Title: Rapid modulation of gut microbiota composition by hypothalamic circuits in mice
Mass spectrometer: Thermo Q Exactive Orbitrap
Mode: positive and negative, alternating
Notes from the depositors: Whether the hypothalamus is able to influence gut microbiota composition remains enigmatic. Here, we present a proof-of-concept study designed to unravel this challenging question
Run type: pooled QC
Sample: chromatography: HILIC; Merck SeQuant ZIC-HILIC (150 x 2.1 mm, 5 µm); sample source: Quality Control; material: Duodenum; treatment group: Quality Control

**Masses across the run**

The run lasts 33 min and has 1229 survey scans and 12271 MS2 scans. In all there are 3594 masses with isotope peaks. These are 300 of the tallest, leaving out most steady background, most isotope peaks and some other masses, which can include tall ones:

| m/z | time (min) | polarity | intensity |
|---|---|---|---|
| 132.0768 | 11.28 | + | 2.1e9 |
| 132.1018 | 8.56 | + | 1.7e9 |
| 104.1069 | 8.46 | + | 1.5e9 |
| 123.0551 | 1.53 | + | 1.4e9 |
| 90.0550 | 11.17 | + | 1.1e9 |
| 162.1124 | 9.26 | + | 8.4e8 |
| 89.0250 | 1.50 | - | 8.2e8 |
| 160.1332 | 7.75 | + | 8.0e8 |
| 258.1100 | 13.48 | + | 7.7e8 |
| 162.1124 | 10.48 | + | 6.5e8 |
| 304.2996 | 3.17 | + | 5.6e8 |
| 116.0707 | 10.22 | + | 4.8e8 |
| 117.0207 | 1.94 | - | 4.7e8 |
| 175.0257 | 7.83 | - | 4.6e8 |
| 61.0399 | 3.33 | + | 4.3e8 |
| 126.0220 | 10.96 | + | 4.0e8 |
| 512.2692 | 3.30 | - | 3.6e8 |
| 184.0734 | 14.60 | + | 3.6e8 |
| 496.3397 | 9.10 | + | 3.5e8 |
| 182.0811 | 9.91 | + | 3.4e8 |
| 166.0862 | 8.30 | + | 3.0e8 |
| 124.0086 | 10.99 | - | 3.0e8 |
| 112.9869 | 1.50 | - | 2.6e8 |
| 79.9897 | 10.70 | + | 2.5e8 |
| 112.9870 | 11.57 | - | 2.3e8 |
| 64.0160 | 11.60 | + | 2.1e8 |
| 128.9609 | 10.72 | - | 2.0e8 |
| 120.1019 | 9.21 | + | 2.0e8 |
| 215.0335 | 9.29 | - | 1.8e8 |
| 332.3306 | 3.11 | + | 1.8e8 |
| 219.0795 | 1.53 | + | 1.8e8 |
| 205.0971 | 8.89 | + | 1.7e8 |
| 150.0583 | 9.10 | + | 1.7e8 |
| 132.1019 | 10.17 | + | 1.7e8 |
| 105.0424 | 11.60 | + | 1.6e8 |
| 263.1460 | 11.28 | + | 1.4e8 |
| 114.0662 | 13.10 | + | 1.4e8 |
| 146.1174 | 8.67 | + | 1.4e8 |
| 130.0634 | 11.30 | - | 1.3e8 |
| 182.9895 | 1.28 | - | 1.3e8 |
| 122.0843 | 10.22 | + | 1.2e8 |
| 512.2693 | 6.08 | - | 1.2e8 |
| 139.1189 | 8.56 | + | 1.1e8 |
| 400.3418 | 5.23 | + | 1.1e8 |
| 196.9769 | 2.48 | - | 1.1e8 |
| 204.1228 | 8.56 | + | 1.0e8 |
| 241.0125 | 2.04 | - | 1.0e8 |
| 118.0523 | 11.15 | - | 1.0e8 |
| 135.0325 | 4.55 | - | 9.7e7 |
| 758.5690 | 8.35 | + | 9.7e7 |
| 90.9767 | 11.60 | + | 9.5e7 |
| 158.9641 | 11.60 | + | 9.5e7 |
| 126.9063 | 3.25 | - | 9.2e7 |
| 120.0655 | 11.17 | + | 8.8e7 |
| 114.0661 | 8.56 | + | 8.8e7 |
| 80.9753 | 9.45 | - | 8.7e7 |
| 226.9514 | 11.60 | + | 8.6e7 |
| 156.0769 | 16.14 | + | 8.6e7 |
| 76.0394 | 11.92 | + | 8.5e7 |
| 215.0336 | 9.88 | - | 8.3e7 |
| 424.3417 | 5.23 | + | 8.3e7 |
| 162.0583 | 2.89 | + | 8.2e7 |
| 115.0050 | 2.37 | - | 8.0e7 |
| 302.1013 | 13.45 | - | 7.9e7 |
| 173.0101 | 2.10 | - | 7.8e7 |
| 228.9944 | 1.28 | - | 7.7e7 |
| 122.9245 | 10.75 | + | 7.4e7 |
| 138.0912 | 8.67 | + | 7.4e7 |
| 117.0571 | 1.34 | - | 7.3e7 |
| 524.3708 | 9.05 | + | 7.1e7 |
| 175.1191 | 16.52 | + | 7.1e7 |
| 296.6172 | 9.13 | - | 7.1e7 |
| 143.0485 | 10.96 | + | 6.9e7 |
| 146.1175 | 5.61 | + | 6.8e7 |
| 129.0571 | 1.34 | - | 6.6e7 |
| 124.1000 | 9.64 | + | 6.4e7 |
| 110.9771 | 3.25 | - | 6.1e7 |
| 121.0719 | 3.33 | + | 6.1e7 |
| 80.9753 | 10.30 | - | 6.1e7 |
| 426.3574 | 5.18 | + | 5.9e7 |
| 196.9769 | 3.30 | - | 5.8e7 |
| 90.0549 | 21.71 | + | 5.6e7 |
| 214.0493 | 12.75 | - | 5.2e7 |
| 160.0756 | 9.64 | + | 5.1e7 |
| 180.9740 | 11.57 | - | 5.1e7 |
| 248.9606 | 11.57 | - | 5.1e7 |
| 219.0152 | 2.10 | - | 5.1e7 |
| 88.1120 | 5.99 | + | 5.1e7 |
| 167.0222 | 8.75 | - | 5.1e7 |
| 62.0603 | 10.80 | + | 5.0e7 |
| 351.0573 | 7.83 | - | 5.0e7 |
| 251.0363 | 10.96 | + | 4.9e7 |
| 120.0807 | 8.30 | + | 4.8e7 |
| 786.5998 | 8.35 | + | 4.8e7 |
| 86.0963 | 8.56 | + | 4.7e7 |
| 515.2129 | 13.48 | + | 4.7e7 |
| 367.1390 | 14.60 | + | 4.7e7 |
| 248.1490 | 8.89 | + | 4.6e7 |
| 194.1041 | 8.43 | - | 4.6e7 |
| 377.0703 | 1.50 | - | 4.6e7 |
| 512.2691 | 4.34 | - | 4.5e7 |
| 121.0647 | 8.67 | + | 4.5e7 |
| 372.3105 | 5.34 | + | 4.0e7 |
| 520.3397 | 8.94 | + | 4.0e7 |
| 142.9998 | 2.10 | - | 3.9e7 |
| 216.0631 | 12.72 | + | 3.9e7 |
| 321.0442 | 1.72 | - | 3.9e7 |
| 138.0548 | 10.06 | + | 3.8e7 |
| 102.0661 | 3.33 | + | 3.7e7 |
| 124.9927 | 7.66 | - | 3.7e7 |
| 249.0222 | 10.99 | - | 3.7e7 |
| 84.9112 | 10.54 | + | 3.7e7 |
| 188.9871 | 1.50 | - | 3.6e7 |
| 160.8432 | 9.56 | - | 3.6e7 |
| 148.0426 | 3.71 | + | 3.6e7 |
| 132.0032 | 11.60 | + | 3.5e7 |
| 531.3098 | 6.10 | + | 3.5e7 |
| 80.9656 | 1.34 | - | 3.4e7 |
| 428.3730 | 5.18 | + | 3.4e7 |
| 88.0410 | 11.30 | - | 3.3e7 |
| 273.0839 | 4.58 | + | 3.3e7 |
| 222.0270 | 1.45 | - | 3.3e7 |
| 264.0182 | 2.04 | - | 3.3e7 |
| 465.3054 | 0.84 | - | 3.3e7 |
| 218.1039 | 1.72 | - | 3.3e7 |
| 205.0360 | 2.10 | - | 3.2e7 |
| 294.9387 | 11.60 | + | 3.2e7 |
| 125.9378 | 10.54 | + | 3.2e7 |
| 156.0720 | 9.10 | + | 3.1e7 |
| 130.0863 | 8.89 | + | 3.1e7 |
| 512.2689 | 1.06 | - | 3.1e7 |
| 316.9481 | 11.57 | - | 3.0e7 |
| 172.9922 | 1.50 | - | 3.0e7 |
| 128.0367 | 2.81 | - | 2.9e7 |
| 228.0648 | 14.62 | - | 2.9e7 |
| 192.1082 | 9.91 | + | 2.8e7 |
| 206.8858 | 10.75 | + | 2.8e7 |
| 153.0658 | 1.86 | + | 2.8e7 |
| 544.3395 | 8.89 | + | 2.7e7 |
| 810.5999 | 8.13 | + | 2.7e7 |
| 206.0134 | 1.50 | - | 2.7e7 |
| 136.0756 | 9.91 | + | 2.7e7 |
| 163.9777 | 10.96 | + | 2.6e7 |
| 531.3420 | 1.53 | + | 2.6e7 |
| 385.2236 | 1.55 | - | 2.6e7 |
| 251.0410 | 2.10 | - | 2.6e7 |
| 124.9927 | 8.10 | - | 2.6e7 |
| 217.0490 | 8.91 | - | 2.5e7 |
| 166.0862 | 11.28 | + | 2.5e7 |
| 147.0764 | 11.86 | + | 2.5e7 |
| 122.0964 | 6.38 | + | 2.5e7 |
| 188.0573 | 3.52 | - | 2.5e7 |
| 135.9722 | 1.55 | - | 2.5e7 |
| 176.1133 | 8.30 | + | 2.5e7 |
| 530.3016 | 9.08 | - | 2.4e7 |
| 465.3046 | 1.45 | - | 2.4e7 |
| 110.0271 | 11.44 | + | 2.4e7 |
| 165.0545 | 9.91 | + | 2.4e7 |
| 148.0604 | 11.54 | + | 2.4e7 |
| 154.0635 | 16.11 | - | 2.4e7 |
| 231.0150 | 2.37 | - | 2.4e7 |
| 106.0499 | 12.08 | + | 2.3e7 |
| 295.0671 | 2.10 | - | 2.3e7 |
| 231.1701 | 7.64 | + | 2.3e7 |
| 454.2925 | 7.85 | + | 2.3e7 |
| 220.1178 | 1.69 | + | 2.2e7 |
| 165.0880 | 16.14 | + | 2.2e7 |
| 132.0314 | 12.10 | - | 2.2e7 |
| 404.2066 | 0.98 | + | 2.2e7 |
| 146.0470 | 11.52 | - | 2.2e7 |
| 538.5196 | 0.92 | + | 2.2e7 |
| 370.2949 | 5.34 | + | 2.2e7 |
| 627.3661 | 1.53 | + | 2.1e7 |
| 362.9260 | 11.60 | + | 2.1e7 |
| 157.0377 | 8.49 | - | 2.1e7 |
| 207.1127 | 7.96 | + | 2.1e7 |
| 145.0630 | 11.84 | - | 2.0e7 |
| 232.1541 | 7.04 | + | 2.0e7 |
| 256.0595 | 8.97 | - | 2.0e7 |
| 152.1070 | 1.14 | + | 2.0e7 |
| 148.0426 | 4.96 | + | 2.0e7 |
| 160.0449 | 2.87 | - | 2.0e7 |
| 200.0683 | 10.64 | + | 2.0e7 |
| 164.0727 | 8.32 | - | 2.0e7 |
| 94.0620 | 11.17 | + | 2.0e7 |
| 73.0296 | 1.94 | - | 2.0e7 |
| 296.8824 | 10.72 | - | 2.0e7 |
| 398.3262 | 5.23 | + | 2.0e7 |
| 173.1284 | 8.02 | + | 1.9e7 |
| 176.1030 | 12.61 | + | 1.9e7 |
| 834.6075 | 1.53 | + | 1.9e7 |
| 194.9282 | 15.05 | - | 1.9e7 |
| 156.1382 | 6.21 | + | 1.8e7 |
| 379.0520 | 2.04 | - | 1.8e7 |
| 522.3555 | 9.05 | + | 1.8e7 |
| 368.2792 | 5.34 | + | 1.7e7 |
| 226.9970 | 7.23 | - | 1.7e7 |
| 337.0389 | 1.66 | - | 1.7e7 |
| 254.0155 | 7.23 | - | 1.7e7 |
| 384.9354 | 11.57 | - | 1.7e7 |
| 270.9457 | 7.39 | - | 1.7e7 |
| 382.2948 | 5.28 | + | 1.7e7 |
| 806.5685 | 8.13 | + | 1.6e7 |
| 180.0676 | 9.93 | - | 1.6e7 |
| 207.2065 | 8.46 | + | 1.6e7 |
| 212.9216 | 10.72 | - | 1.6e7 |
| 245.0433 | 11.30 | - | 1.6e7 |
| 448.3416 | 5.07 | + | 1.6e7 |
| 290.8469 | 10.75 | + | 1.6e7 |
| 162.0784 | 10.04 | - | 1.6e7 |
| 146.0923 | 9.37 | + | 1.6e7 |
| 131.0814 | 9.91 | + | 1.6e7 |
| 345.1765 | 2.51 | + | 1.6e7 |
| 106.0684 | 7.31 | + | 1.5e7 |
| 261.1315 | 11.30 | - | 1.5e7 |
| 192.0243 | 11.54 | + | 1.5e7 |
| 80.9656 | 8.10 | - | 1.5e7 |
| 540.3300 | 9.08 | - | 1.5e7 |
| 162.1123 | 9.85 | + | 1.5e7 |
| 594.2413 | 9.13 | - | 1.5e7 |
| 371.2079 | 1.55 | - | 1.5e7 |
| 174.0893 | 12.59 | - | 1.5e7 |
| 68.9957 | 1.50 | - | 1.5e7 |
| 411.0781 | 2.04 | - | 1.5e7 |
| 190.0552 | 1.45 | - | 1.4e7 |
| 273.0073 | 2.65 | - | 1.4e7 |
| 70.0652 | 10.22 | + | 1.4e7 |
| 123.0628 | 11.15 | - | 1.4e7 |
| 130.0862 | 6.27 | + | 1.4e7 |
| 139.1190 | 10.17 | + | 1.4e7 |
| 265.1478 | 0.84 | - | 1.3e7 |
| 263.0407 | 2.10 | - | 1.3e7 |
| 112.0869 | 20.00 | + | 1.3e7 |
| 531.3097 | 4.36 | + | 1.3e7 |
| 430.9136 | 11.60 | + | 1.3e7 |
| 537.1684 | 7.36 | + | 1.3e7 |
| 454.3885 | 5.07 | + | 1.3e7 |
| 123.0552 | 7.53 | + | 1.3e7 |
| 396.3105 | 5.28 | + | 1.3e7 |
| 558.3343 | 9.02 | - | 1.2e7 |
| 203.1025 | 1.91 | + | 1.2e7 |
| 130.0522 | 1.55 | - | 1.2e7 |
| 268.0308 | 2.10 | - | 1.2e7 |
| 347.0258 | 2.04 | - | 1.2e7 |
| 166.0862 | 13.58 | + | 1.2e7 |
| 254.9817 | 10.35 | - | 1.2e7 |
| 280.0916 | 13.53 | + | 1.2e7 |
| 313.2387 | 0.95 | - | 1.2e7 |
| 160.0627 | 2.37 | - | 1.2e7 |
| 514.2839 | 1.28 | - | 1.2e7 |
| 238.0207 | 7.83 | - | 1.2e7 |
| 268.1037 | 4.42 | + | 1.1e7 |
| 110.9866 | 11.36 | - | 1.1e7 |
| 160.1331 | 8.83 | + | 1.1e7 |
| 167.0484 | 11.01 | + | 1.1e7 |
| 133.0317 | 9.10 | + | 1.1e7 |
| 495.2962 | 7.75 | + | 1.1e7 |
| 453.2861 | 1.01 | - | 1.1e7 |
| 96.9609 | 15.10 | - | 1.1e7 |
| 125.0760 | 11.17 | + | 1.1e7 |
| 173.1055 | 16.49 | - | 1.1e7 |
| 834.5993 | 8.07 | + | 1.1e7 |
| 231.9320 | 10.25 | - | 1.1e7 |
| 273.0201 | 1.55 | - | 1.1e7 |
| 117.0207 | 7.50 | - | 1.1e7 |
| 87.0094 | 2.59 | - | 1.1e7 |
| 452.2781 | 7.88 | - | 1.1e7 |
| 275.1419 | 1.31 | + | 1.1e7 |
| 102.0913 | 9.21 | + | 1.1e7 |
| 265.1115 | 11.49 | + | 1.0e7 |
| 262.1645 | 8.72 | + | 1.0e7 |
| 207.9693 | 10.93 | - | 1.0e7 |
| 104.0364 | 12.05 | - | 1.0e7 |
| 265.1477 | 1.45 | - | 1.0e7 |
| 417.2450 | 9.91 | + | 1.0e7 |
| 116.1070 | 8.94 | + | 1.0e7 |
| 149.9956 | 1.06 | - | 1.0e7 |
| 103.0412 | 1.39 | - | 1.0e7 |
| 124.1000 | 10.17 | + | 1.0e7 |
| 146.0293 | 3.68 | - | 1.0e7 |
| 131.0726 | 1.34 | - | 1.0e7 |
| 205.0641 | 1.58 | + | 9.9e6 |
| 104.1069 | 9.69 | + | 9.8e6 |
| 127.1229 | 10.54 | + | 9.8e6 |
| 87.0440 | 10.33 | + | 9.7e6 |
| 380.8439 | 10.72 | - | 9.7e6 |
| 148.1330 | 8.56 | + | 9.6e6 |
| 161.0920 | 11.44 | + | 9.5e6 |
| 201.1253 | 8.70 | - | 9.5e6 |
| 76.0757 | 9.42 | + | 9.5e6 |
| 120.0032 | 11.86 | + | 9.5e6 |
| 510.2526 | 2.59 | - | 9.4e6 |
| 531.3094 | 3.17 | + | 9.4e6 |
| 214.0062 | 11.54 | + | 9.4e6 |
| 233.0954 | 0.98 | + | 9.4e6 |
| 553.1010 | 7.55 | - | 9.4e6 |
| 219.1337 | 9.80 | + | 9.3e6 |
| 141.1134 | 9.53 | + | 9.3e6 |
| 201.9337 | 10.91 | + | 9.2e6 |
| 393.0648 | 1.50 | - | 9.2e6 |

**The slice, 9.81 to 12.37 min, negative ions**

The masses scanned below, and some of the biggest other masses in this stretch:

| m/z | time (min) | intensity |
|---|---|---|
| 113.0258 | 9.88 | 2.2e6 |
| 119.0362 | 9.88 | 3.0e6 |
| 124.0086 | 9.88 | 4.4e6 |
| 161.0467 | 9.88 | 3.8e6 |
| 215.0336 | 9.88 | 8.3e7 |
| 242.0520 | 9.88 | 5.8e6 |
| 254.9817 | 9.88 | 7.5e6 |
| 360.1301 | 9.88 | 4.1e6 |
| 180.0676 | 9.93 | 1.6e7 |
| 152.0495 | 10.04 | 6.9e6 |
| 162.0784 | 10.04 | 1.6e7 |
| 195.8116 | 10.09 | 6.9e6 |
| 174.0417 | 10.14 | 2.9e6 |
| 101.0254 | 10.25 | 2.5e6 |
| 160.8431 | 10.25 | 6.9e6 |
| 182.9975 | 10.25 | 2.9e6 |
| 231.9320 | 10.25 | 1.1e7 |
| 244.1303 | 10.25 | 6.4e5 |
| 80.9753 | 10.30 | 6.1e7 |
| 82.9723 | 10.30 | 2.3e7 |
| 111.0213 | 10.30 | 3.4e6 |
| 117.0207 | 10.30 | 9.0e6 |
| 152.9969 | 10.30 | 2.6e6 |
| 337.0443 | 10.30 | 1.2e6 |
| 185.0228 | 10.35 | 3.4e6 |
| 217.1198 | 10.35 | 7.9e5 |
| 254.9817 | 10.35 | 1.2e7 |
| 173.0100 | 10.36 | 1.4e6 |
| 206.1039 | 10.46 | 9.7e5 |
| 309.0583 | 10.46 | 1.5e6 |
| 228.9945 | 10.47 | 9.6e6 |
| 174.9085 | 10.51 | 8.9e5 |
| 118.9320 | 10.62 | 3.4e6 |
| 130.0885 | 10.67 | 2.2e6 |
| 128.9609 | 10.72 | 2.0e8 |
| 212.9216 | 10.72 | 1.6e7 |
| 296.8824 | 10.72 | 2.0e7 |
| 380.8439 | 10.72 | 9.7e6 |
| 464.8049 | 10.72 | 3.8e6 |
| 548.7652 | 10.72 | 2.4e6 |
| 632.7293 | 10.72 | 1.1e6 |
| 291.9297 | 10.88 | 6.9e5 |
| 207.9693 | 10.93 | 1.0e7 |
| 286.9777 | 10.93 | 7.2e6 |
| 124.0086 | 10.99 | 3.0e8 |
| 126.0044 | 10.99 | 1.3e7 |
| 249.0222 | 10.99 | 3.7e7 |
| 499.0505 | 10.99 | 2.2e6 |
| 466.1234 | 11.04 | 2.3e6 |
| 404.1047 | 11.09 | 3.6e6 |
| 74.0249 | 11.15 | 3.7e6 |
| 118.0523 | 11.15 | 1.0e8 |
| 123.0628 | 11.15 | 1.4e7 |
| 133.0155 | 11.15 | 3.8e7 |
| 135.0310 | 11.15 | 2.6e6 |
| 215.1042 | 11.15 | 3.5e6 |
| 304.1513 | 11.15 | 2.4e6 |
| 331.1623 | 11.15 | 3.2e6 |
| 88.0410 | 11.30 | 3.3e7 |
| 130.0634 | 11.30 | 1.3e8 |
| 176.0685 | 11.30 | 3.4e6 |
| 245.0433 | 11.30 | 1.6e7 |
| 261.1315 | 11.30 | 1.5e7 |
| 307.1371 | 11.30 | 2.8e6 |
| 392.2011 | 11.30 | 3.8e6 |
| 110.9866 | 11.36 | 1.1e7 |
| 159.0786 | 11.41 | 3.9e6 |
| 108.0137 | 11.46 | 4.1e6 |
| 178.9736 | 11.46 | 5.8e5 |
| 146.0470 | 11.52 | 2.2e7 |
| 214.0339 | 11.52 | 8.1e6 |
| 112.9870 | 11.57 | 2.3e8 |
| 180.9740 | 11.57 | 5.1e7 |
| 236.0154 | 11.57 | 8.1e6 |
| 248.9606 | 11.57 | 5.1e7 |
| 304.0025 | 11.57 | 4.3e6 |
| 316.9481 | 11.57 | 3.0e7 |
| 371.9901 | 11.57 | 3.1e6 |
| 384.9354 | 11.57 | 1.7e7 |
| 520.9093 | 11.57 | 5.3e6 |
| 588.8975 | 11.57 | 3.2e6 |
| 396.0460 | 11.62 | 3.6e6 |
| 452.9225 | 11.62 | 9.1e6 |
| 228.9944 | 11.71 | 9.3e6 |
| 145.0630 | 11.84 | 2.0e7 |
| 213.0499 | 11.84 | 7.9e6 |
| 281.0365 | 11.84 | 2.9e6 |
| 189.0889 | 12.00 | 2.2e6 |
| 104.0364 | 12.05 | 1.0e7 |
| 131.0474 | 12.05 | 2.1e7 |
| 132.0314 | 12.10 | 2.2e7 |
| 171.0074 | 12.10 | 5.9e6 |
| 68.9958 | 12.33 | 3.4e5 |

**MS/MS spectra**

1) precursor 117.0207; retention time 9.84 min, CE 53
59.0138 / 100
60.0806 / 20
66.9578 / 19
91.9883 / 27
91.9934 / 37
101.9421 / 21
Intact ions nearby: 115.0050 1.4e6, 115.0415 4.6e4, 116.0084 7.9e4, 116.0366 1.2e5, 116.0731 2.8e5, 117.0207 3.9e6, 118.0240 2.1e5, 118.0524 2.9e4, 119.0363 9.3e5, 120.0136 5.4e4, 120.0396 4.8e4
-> Ion formula probably C5HN4-. This ion alone may not settle the call. Much of the strong signal is not assigned to this ion.

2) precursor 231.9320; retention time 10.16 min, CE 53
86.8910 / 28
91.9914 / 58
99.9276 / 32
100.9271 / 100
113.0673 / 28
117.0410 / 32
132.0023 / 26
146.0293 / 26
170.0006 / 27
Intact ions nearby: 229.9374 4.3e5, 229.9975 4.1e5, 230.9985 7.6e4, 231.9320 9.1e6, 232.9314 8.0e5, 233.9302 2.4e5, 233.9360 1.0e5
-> Likely inorganic or metal-containing ion. This scan alone may not settle the call. Confidence 0.78.

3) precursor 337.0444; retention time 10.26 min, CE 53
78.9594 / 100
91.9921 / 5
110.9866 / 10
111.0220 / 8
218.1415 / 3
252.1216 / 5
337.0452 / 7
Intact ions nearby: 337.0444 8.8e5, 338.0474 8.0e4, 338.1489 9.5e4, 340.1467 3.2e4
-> Ion C10H14N2O9P-, likely [M-H]- of C10H15N2O9P; structure open. Confidence 0.98. Class: Pyrimidine nucleotides.
Structure candidates for C10H15N2O9P [M-H]-, most likely first:
- COP(=O)(O)OCC1OC(n2ccc(=O)[nH]c2=O)C(O)C1O, p=48%
- COP(=O)(O)OC1C(CO)OC(n2ccc(=O)[nH]c2=O)C1O, p=3%
- not listed, p=49%
Peaks:
- 337.0452 precursor
- 111.0220 C2H8O3P-
- 78.9594 O3P-

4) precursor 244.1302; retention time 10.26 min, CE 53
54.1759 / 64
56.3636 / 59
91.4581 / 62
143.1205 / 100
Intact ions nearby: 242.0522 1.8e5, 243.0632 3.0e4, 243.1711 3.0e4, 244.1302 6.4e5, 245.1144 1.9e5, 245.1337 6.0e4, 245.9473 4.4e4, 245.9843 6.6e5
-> Composition C10H18N3O4-; not identified further. This scan alone may not settle the call. Much of the strong signal is not assigned to this ion.

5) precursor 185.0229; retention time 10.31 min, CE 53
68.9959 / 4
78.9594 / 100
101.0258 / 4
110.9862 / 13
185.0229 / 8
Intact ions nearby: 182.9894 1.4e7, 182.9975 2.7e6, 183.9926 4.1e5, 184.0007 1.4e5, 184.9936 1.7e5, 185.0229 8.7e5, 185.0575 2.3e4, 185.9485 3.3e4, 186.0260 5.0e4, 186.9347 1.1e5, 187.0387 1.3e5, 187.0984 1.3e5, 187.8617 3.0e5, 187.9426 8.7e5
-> Likely inorganic or metal-containing ion. Confidence 0.80.

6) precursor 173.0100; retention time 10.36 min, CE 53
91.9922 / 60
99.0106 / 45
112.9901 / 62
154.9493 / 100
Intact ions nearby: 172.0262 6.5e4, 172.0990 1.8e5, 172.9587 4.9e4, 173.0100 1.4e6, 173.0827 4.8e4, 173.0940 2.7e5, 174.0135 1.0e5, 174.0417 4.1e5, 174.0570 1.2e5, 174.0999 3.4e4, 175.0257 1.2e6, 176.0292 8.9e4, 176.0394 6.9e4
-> Ion formula probably C6H5O6-. Much of the strong signal is not assigned to this ion.

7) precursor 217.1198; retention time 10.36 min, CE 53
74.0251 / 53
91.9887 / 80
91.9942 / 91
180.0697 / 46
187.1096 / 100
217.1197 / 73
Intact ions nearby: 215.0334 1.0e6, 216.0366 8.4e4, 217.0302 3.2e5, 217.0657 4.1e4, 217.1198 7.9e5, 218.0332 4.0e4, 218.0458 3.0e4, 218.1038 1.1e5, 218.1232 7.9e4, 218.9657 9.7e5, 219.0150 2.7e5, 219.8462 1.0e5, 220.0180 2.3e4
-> Ion formula probably C9H17N2O4-. This scan alone may not settle the call.

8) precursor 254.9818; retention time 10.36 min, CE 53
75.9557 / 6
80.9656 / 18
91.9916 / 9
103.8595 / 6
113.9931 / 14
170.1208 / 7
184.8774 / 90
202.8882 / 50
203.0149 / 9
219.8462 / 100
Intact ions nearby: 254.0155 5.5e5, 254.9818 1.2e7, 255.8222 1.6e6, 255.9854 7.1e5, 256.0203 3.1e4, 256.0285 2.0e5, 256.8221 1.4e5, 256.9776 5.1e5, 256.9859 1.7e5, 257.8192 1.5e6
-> Likely inorganic or metal-containing ion. Confidence 0.80.

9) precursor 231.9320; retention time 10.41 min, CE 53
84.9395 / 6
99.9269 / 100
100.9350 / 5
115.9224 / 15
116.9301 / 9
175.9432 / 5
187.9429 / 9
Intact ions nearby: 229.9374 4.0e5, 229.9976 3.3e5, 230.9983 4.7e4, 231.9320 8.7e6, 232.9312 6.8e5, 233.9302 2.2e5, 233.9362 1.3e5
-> Likely inorganic or metal-containing ion. Confidence 0.80.

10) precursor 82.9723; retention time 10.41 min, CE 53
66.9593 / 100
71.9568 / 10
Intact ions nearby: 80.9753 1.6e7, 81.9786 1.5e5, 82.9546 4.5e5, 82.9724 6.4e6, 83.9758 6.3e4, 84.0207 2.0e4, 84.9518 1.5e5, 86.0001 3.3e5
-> Likely inorganic or metal-containing ion. This scan alone may not settle the call. Confidence 0.78.

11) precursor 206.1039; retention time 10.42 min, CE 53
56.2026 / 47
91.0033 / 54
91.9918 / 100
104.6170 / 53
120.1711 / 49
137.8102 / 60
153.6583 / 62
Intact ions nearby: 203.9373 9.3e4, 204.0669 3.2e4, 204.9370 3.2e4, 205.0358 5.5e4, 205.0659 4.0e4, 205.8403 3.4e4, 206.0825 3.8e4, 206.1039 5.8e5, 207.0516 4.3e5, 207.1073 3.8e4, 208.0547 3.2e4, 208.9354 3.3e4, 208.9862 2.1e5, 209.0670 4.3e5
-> Ion formula probably C8H16NO5-. This scan alone may not settle the call. Much of the strong signal is not assigned to this ion.

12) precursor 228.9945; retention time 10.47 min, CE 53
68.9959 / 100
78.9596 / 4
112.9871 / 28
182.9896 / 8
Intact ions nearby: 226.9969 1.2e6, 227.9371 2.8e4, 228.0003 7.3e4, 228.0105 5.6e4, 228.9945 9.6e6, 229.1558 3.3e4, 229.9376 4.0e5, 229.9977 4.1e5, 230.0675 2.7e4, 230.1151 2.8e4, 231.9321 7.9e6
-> Ion formula probably C4H3F6O4-. Confidence 0.84.
Peaks:
- 182.9896 C3HF6O2- loss of CH2O2
- 68.9959 CF3-

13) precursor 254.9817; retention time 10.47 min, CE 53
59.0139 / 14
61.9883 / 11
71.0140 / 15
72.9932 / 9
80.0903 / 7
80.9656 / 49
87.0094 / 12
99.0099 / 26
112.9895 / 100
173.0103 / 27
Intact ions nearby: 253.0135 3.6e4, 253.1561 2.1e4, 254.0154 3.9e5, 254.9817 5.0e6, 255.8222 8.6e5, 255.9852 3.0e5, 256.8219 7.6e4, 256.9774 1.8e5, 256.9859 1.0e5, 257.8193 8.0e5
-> Ion formula probably C6H7O9S-.

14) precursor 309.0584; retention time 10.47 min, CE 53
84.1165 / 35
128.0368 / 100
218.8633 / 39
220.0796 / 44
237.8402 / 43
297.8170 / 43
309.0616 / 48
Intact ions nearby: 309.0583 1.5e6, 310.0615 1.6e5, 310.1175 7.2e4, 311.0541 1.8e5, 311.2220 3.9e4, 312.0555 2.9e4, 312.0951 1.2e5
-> Composition C10H17N2O5S2-; not identified further. This scan alone may not settle the call.

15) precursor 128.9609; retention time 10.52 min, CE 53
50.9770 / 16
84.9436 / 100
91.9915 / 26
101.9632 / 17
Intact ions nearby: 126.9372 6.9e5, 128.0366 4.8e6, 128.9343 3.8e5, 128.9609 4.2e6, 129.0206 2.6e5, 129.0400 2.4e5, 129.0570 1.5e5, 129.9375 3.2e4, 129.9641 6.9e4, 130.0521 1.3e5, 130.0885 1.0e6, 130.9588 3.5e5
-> Likely inorganic or metal-containing ion. This scan alone may not settle the call. Confidence 0.78.

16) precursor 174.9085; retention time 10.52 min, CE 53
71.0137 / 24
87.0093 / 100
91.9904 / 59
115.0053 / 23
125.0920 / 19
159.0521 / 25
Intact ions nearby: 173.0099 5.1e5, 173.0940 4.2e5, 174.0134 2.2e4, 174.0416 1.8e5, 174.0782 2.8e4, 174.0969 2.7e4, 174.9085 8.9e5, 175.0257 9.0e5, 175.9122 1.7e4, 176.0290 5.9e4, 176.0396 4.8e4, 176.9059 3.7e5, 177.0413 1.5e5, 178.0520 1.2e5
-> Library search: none. No formula scored well. The spectrum may be mixed.

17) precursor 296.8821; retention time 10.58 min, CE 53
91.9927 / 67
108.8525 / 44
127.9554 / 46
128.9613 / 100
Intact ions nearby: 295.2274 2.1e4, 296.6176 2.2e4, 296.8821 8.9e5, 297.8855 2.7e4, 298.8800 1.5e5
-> Likely inorganic or metal-containing ion. Confidence 0.65.

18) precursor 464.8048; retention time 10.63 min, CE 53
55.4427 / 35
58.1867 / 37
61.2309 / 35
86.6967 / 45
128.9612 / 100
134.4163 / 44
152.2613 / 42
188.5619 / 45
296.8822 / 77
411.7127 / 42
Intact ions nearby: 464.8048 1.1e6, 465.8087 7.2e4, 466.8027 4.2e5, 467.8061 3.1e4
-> Likely inorganic or metal-containing ion. This scan alone may not settle the call. Confidence 0.78.

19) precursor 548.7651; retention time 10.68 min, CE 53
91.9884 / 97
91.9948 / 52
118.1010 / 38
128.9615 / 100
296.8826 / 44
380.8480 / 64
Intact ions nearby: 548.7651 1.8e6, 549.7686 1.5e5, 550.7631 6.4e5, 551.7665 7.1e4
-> Likely inorganic or metal-containing ion. Confidence 0.80.

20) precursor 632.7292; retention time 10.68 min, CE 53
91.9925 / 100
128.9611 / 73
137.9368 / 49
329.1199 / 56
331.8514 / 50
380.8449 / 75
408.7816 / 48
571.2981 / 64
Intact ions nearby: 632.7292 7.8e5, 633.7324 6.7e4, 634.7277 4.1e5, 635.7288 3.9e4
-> Likely inorganic or metal-containing ion. Confidence 0.65.

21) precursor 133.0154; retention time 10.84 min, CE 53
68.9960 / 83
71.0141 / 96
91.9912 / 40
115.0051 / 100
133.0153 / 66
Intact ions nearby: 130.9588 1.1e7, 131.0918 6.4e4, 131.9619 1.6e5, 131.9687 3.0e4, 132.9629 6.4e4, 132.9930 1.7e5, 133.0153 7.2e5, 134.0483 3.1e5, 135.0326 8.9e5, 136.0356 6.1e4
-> Ion formula probably C5HN4O-. This scan alone may not settle the call. Much of the strong signal is not assigned to this ion.

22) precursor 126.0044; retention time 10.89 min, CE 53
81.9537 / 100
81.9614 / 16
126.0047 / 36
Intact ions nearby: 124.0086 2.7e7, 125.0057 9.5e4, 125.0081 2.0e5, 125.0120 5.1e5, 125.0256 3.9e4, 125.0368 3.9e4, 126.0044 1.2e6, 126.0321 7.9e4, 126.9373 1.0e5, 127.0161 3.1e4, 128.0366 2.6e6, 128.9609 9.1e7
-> Likely inorganic or metal-containing ion. Confidence 0.65.

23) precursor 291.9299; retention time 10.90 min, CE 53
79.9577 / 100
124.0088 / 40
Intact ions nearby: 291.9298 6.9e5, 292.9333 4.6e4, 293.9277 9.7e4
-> Likely inorganic or metal-containing ion. Confidence 0.65.

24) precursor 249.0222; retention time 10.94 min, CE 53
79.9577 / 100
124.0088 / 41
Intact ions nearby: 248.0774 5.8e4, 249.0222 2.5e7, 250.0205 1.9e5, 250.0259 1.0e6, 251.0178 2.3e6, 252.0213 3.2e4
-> Composition C4H13N2O6S2-; not identified further. Confidence 0.95. Class: Organic sulfonic acids and derivatives.

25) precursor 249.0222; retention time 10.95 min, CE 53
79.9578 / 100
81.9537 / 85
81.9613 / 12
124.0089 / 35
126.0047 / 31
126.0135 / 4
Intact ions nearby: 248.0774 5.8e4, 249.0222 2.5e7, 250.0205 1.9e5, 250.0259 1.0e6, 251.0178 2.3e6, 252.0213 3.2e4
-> Composition C4H13N2O6S2-; not identified further. This scan alone may not settle the call.

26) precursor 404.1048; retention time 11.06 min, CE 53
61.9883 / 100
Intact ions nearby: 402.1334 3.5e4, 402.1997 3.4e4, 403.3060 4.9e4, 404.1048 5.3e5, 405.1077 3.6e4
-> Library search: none. Tentative formulas, best first: C12H22NO14- 0.66.

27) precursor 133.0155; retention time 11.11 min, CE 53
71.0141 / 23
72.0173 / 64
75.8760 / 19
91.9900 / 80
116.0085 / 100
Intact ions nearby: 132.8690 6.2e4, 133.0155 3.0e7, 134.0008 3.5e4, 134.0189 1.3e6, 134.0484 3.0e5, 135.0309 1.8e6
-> Ion formula probably C5HN4O-. This scan alone may not settle the call. Much of the strong signal is not assigned to this ion.

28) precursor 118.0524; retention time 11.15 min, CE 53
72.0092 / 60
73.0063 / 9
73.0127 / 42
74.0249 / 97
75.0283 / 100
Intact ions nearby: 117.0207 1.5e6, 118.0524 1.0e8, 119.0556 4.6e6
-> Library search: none. No formula scored well. Low-mass fragments fit 74.0249 C2H4NO2-, 72.0092 C2H2NO2-. Possible markers: 74.0249 (glycinate).

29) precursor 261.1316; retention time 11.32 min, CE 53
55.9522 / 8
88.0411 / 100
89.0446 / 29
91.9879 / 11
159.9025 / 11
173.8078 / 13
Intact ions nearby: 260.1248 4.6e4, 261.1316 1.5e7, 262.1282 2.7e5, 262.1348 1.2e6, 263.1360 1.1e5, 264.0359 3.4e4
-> Ion formula probably C8H17N6O4-. This scan alone may not settle the call. Confidence 0.80.
Peaks:
- 88.0411 C3H6NO2-

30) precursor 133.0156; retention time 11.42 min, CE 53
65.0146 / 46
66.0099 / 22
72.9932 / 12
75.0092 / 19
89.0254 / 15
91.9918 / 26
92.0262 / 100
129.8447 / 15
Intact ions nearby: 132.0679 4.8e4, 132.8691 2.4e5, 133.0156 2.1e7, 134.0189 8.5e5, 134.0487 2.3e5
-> Ion formula probably C5HN4O-. Much of the strong signal is not assigned to this ion.

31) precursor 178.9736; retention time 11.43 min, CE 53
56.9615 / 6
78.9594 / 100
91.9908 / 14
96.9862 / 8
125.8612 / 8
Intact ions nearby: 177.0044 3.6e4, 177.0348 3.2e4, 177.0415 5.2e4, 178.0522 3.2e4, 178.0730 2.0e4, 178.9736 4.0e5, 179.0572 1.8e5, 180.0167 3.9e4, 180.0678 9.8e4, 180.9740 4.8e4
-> Likely inorganic or metal-containing ion. Confidence 0.65.

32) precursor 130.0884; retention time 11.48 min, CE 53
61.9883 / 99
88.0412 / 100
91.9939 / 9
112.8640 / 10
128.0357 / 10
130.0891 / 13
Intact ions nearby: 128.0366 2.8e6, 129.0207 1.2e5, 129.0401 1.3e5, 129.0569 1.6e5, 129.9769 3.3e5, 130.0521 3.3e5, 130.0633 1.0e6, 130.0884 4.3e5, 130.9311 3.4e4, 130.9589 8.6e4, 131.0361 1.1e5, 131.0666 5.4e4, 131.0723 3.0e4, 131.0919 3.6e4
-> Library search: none. No formula scored well. Losses from the precursor: C3H6 to 88.0412. The spectrum may be mixed.

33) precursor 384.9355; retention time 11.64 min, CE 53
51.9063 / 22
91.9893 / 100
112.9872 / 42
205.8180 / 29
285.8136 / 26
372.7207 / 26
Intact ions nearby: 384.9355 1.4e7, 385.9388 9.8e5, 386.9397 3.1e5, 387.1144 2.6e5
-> Likely inorganic or metal-containing ion. Confidence 0.65.

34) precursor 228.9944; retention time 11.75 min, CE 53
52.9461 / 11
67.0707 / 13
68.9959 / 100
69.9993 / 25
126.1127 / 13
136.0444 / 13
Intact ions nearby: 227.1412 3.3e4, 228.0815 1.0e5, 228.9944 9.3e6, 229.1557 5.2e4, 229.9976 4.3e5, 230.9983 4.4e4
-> Composition C4H3F6O4-; not identified further. Confidence 0.96. Class: Organooxygen compounds. This scan alone may not settle the call.
Peaks:
- 68.9959 CF3-

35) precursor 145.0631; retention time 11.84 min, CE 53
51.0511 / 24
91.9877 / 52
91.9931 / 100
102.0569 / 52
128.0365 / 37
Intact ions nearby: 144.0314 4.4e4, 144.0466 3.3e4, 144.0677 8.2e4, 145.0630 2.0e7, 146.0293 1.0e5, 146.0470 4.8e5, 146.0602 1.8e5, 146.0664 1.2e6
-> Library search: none. No formula scored well. Losses from the precursor: NH3 to 128.0365, HNCO to 102.0569.

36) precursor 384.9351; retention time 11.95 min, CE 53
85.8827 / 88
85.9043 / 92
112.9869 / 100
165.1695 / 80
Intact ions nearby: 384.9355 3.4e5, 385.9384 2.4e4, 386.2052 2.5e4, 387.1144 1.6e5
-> Likely inorganic or metal-containing ion. Confidence 0.65.

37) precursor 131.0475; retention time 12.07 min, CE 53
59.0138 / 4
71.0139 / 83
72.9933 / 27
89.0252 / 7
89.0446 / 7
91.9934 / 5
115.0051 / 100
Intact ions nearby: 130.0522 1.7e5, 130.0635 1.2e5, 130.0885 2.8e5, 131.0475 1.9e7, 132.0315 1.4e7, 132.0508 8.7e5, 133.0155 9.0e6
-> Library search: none. No formula scored well. Low-mass fragments fit 72.9933 C2HO3-, 71.0139 C3H3O2-.

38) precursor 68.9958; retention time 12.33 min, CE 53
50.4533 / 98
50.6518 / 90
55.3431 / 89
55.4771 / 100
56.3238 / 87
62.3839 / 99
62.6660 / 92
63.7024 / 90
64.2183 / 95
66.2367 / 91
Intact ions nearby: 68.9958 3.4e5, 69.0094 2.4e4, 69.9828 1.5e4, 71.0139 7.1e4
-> Likely inorganic or metal-containing ion. Confidence 0.65.

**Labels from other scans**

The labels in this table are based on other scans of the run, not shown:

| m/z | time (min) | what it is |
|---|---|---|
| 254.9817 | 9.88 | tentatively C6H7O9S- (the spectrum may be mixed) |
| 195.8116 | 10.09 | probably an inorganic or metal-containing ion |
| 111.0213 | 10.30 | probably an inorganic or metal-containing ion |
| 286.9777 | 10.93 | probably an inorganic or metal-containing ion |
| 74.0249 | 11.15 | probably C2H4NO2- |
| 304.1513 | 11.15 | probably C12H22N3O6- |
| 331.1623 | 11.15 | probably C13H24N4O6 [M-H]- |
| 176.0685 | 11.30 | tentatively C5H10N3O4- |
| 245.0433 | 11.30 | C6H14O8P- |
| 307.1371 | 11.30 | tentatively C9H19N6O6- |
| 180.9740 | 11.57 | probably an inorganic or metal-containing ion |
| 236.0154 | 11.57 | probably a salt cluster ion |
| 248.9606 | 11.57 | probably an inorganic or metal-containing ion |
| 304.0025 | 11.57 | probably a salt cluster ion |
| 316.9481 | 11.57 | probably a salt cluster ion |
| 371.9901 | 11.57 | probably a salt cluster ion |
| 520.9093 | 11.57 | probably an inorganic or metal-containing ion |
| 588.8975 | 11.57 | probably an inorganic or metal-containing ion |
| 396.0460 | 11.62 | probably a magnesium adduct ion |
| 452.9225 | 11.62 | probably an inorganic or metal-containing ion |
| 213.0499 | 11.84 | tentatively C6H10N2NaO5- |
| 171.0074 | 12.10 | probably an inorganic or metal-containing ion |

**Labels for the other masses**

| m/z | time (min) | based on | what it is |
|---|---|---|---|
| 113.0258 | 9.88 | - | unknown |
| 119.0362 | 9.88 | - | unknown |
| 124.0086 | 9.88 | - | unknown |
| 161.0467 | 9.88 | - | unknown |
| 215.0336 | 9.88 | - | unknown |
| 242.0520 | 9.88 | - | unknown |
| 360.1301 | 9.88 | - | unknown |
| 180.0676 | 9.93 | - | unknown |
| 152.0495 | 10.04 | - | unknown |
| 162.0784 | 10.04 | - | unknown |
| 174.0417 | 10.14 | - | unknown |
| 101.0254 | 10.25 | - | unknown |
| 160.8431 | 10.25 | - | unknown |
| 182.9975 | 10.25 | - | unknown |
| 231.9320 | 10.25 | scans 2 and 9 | probably an inorganic or metal-containing ion |
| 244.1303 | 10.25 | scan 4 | probably C10H18N3O4- (the spectrum may be mixed) |
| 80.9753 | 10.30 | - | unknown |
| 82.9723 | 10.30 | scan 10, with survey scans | probably an isotope peak of 80.9753 |
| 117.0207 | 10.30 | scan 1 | tentatively C5HN4- (the spectrum may be mixed) |
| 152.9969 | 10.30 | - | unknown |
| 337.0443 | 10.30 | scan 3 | probably C10H15N2O9P [M-H]- |
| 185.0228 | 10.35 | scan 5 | probably an inorganic or metal-containing ion |
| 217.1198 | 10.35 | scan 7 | tentatively C9H17N2O4- |
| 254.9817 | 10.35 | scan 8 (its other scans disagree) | probably an inorganic or metal-containing ion |
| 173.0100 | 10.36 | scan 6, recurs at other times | tentatively C6H5O6- (the spectrum may be mixed) (perhaps background, or a peak's tail) |
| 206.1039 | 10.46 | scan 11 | tentatively C8H16NO5- (the spectrum may be mixed) |
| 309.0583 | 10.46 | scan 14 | probably C10H17N2O5S2- |
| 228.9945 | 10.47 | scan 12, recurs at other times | tentatively C4H3F6O4- (perhaps background, or a peak's tail) |
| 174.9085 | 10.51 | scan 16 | unknown |
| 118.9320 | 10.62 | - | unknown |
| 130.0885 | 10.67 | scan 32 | unknown |
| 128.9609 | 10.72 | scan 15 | probably an inorganic or metal-containing ion |
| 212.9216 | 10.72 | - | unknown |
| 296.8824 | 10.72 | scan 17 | probably an inorganic or metal-containing ion |
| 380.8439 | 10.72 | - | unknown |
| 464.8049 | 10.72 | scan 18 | probably an inorganic or metal-containing ion |
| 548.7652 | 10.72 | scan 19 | probably an inorganic or metal-containing ion |
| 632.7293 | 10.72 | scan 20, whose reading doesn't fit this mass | unknown |
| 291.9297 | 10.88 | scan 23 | probably an inorganic or metal-containing ion |
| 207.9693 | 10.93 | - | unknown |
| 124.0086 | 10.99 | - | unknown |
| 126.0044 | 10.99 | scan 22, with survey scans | probably an isotope peak of 124.0086 |
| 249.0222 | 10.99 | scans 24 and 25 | C4H13N2O6S2- |
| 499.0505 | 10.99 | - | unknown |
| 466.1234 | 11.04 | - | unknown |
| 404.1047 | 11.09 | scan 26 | unknown |
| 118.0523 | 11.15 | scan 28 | unknown |
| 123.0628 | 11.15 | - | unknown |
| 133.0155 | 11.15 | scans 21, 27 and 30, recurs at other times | tentatively C5HN4O- (the spectrum may be mixed) (perhaps background, or a peak's tail) |
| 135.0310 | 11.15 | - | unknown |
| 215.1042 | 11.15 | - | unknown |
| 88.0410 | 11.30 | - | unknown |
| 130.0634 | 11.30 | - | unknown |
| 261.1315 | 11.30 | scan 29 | tentatively C8H17N6O4- |
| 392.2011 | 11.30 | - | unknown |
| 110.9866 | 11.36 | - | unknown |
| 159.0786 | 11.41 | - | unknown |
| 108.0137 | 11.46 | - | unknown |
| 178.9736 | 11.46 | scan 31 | probably an inorganic or metal-containing ion |
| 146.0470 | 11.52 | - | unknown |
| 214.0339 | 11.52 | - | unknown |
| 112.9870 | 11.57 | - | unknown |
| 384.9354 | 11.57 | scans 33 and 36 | probably an inorganic or metal-containing ion |
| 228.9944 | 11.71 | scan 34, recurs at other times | probably C4H3F6O4- (perhaps background, or a peak's tail) |
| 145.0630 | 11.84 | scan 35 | unknown |
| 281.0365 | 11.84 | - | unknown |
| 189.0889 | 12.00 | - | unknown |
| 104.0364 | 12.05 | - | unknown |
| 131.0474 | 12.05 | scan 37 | unknown |
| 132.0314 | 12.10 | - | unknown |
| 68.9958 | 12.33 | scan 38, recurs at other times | probably an inorganic or metal-containing ion (perhaps background, or a peak's tail) |